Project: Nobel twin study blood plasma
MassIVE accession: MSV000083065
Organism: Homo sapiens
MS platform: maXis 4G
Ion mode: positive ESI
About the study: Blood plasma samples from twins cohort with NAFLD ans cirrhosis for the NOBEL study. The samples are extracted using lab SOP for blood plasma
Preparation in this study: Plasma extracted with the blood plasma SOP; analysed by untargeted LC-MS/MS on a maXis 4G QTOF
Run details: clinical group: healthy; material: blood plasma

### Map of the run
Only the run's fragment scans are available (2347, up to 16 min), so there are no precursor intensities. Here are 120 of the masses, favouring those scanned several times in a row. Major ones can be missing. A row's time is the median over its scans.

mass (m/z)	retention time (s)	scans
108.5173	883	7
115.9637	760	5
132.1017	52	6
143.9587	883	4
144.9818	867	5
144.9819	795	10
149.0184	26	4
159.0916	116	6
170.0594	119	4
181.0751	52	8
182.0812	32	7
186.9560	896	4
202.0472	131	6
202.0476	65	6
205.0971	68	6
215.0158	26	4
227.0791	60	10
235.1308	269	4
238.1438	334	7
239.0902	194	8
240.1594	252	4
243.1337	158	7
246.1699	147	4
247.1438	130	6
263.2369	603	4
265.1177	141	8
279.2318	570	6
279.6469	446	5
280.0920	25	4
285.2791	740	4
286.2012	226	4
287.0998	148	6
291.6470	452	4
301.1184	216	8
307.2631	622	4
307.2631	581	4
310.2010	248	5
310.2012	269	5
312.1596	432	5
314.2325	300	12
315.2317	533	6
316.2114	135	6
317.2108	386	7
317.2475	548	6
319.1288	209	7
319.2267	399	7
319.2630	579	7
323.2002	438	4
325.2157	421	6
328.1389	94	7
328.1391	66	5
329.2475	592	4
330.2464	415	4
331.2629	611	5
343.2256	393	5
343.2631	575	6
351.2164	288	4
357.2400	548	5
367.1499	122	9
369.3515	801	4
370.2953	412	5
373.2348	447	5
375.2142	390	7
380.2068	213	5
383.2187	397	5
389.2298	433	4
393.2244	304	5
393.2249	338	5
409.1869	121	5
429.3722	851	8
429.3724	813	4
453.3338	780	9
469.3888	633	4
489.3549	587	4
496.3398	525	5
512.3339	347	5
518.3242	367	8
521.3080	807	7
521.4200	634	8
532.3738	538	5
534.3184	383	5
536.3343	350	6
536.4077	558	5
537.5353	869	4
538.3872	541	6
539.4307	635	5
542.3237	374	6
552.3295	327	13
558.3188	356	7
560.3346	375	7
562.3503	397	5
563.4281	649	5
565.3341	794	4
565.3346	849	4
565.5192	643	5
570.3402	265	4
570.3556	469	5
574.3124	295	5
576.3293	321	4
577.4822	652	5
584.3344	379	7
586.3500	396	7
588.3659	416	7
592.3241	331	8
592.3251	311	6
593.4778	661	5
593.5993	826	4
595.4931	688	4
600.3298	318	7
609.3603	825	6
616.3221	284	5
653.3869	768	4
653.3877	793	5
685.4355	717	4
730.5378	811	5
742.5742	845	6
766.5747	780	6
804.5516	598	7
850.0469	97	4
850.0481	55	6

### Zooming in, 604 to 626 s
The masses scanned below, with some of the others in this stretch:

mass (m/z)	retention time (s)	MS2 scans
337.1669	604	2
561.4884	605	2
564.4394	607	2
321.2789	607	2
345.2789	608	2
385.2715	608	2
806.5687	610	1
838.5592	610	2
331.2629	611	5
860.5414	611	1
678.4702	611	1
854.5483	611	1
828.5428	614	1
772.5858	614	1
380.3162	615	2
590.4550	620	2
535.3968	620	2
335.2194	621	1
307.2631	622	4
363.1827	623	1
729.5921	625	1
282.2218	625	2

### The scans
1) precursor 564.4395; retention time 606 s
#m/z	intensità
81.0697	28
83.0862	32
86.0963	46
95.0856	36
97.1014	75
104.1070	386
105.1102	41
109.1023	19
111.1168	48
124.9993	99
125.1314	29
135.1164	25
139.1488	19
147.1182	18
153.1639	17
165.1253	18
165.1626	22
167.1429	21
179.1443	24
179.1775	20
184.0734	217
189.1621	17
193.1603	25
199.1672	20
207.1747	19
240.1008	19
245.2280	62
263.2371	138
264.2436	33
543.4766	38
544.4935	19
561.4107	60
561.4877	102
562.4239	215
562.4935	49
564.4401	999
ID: Likely the lipid LPC O-22:1 (C30H62NO6P, [M+H]+). Confidence 0.85.
Assigned peaks: 564.4401 = C30H63NO6P+ (precursor); 263.2371 = C18H31O+; 207.1747 = C14H23O+; 184.0734 = C5H15NO4P+; 167.1429 = C11H19O+; 165.1626 = C12H21+; 153.1639 = C11H21+; 139.1488 = C10H19+; 135.1164 = C10H15+; 125.1314 = C9H17+; 124.9993 = C2H6O4P+; 111.1168 = C8H15+; 104.1070 = C5H14NO+; 97.1014 = C7H13+; 95.0856 = C7H11+; 86.0963 = C5H12N+; 83.0862 = C6H11+; 81.0697 = C6H9+

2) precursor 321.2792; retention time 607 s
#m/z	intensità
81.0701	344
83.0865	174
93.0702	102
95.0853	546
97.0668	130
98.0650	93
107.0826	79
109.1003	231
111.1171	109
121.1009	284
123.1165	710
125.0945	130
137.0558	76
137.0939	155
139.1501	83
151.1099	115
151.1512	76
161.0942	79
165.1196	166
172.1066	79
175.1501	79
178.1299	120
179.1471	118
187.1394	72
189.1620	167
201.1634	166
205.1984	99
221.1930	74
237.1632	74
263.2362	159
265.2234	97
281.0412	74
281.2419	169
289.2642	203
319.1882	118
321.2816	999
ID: Fragments with one fitting formula: 123.1165 C9H15+, 121.1009 C9H13+, 111.1171 C8H15+, 95.0853 C7H11+, 93.0702 C7H9+, 81.0701 C6H9+. Candidate ion formulas, none certain: C21H37O2+ 0.33.

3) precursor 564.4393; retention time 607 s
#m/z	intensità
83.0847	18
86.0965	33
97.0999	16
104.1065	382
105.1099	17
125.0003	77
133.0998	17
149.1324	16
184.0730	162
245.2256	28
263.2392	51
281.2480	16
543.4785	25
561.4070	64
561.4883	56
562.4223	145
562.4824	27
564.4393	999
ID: Ion C30H63NO6P+, likely [M+H]+ of C30H62NO6P; structure open. Confidence 0.80.
Chance of each structure for C30H62NO6P [M+H]+: CCCCCCCCC=CCCCCCCCCCCCCOCC(CO)OP(=O)([O-])OCC[N+](C)(C)C (10%); not listed (90%)
Assigned peaks: 564.4393 = C30H63NO6P+ (precursor); 245.2256 = C18H29+; 184.0730 = C5H15NO4P+; 149.1324 = C11H17+; 125.0003 = C2H6O4P+; 104.1065 = C5H14NO+; 86.0965 = C5H12N+; 83.0847 = C6H11+

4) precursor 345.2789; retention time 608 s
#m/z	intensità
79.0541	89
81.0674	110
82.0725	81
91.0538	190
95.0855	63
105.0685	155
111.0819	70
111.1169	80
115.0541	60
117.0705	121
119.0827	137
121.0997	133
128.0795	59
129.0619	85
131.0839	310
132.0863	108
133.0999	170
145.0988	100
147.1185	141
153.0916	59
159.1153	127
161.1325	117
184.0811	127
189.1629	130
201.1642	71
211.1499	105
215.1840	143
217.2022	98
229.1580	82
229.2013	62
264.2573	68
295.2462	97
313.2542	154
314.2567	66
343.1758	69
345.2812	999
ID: Fragments with one fitting formula: 161.1325 C12H17+, 115.0541 C9H7+, 111.1169 C8H15+, 95.0855 C7H11+, 91.0538 C7H7+, 79.0541 C6H7+. Commonly read as 91.0538 (benzyl or tropylium), though other structures fit.

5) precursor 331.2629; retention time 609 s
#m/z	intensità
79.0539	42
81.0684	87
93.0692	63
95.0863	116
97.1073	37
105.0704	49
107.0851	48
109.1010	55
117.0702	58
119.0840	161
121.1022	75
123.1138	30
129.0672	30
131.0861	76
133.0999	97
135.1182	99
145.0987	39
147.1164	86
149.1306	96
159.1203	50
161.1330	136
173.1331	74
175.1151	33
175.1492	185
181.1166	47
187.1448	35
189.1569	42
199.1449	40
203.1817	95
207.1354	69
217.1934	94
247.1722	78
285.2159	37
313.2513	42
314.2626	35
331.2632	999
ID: Ion formula C22H35O2+; adduct and structure open.

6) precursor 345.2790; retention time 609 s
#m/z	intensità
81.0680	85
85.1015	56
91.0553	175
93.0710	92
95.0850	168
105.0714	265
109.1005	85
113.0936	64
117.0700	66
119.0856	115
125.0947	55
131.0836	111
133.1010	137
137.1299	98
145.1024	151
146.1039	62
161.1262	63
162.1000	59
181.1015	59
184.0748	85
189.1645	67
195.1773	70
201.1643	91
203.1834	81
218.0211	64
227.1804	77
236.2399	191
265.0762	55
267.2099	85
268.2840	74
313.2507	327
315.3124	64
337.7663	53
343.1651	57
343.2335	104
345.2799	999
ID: Best ion formula, uncertain: C23H37O2+.

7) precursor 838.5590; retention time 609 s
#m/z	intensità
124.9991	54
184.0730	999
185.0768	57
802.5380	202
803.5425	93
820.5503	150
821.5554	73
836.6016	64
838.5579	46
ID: Ion C46H81NO10P+, likely [M+H]+ of C46H80NO10P; structure open. Confidence 0.91. Class: Glycerophospholipids.
Assigned peaks: 838.5579 = C46H81NO10P+ (precursor); 802.5380 = C46H77NO8P+ loss of 2 H2O; 184.0730 = C5H15NO4P+; 124.9991 = C2H6O4P+

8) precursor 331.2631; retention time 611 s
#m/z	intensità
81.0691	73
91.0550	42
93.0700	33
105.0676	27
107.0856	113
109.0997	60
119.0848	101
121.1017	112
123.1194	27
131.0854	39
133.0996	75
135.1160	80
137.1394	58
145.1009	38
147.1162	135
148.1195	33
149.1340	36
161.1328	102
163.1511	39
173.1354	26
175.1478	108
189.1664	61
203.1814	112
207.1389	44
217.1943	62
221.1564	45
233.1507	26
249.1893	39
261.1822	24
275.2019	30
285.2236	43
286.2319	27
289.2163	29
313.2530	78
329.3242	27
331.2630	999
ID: Ion formula C22H35O2+; adduct and structure open. Confidence 0.99.
Assigned peaks: 331.2630 = C22H35O2+ (precursor); 289.2163 = C19H29O2+ loss of C3H6; 217.1943 = C16H25+; 175.1478 = C13H19+; 161.1328 = C12H17+; 147.1162 = C11H15+; 145.1009 = C11H13+; 135.1160 = C10H15+; 131.0854 = C10H11+; 121.1017 = C9H13+; 119.0848 = C9H11+; 107.0856 = C8H11+; 93.0700 = C7H9+; 91.0550 = C7H7+; 81.0691 = C6H9+

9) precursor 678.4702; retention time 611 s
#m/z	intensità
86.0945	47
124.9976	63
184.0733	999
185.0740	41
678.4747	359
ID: Ion C35H69NO9P+, likely [M+H]+ of C35H68NO9P; structure open. Confidence 0.74. Class: Glycerophospholipids. A better scan would help confirm this.
Assigned peaks: 678.4747 = C35H69NO9P+ (precursor); 184.0733 = C5H15NO4P+

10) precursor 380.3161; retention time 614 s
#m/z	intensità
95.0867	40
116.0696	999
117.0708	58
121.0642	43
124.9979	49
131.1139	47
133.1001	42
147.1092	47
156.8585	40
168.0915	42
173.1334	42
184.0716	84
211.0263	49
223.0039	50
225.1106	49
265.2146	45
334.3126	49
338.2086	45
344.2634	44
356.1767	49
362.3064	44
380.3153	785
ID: Ion C23H42NO3+, likely [M+H]+ of C23H41NO3; structure open. Confidence 0.82. Class: Carboxylic acids and derivatives.
Assigned peaks: 380.3153 = C23H42NO3+ (precursor); 265.2146 = C17H29O2+; 133.1001 = C10H13+; 121.0642 = C8H9O+; 116.0696 = C5H10NO2+

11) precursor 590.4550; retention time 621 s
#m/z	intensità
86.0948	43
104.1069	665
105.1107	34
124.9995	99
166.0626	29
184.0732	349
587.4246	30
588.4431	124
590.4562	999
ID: A weak lead: LPC O-24:2, C32H64NO6P, [M+H]+. Confidence 0.52.
Assigned peaks: 590.4562 = C32H65NO6P+ (precursor); 184.0732 = C5H15NO4P+; 166.0626 = C5H13NO3P+; 124.9995 = C2H6O4P+; 104.1069 = C5H14NO+

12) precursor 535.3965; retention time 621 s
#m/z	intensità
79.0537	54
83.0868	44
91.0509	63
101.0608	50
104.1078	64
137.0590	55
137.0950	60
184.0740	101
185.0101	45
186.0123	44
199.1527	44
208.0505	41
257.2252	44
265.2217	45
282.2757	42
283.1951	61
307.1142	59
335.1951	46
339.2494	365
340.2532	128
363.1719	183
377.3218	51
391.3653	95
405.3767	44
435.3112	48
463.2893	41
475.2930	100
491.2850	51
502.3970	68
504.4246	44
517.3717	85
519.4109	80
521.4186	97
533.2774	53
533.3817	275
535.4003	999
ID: Best ion formula, uncertain: C32H55O6+. A better scan would help confirm this.

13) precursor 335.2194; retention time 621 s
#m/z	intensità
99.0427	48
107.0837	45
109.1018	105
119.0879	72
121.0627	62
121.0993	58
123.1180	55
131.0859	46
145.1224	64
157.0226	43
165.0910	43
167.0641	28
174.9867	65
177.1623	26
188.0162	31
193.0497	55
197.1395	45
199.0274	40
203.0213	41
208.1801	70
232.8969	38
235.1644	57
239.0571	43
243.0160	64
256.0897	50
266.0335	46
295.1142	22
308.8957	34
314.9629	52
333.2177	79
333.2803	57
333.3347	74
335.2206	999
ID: Fragments with one fitting formula: 145.1224 C8H17O2+.

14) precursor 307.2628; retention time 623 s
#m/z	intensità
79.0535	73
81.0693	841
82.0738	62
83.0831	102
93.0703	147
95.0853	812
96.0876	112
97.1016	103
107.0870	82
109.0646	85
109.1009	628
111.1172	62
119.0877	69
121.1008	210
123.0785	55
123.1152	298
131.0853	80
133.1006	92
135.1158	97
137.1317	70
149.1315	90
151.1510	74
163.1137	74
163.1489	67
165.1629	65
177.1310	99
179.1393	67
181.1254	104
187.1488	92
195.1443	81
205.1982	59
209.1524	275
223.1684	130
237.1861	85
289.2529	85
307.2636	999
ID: Ion C20H35O2+, likely [M+H]+ of C20H34O2; structure open. Confidence 0.80.
Assigned peaks: 307.2636 = C20H35O2+ (precursor); 289.2529 = C20H33O+ loss of H2O; 223.1684 = C14H23O2+ loss of C6H12; 209.1524 = C13H21O2+ loss of C7H14; 165.1629 = C12H21+; 149.1315 = C11H17+; 137.1317 = C10H17+; 135.1158 = C10H15+; 133.1006 = C10H13+; 131.0853 = C10H11+; 121.1008 = C9H13+; 111.1172 = C8H15+; 109.1009 = C8H13+; 109.0646 = C7H9O+; 97.1016 = C7H13+; 95.0853 = C7H11+; 93.0703 = C7H9+; 81.0693 = C6H9+; 79.0535 = C6H7+

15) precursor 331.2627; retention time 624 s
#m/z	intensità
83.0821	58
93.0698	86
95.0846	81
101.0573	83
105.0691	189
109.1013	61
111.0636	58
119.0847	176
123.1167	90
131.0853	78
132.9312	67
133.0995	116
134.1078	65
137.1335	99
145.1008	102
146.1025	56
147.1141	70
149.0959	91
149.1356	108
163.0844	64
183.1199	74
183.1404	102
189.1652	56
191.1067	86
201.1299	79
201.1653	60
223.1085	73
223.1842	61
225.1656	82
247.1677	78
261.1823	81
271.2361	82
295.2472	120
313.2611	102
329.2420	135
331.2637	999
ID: Ion formula C22H35O2+; adduct and structure open.

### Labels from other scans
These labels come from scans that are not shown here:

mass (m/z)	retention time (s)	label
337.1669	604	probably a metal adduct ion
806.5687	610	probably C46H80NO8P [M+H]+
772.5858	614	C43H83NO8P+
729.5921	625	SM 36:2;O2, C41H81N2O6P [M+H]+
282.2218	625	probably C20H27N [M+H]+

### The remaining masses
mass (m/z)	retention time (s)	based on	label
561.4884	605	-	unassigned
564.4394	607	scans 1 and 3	likely LPC O-22:1, C30H62NO6P [M+H]+
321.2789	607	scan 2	unassigned
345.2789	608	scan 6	tentatively C23H37O2+
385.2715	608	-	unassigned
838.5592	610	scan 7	probably C46H80NO10P [M+H]+
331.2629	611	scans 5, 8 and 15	probably C22H35O2+
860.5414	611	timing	probably [M+Na]+ of the molecule that gives 838.5592 (C46H80NO10P)
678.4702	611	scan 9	probably C35H68NO9P [M+H]+
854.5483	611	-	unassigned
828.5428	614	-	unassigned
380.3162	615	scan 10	probably C23H41NO3 [M+H]+
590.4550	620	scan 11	tentatively LPC O-24:2, C32H64NO6P [M+H]+
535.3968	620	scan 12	tentatively C32H55O6+
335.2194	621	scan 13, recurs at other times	unassigned (perhaps background, or a peak's tail)
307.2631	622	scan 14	probably C20H34O2 [M+H]+
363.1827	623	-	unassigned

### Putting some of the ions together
- At 610 s, 2 masses probably come from one molecule, C46H80NO10P: 838.5592 [M+H]+ and 860.5414 [M+Na]+.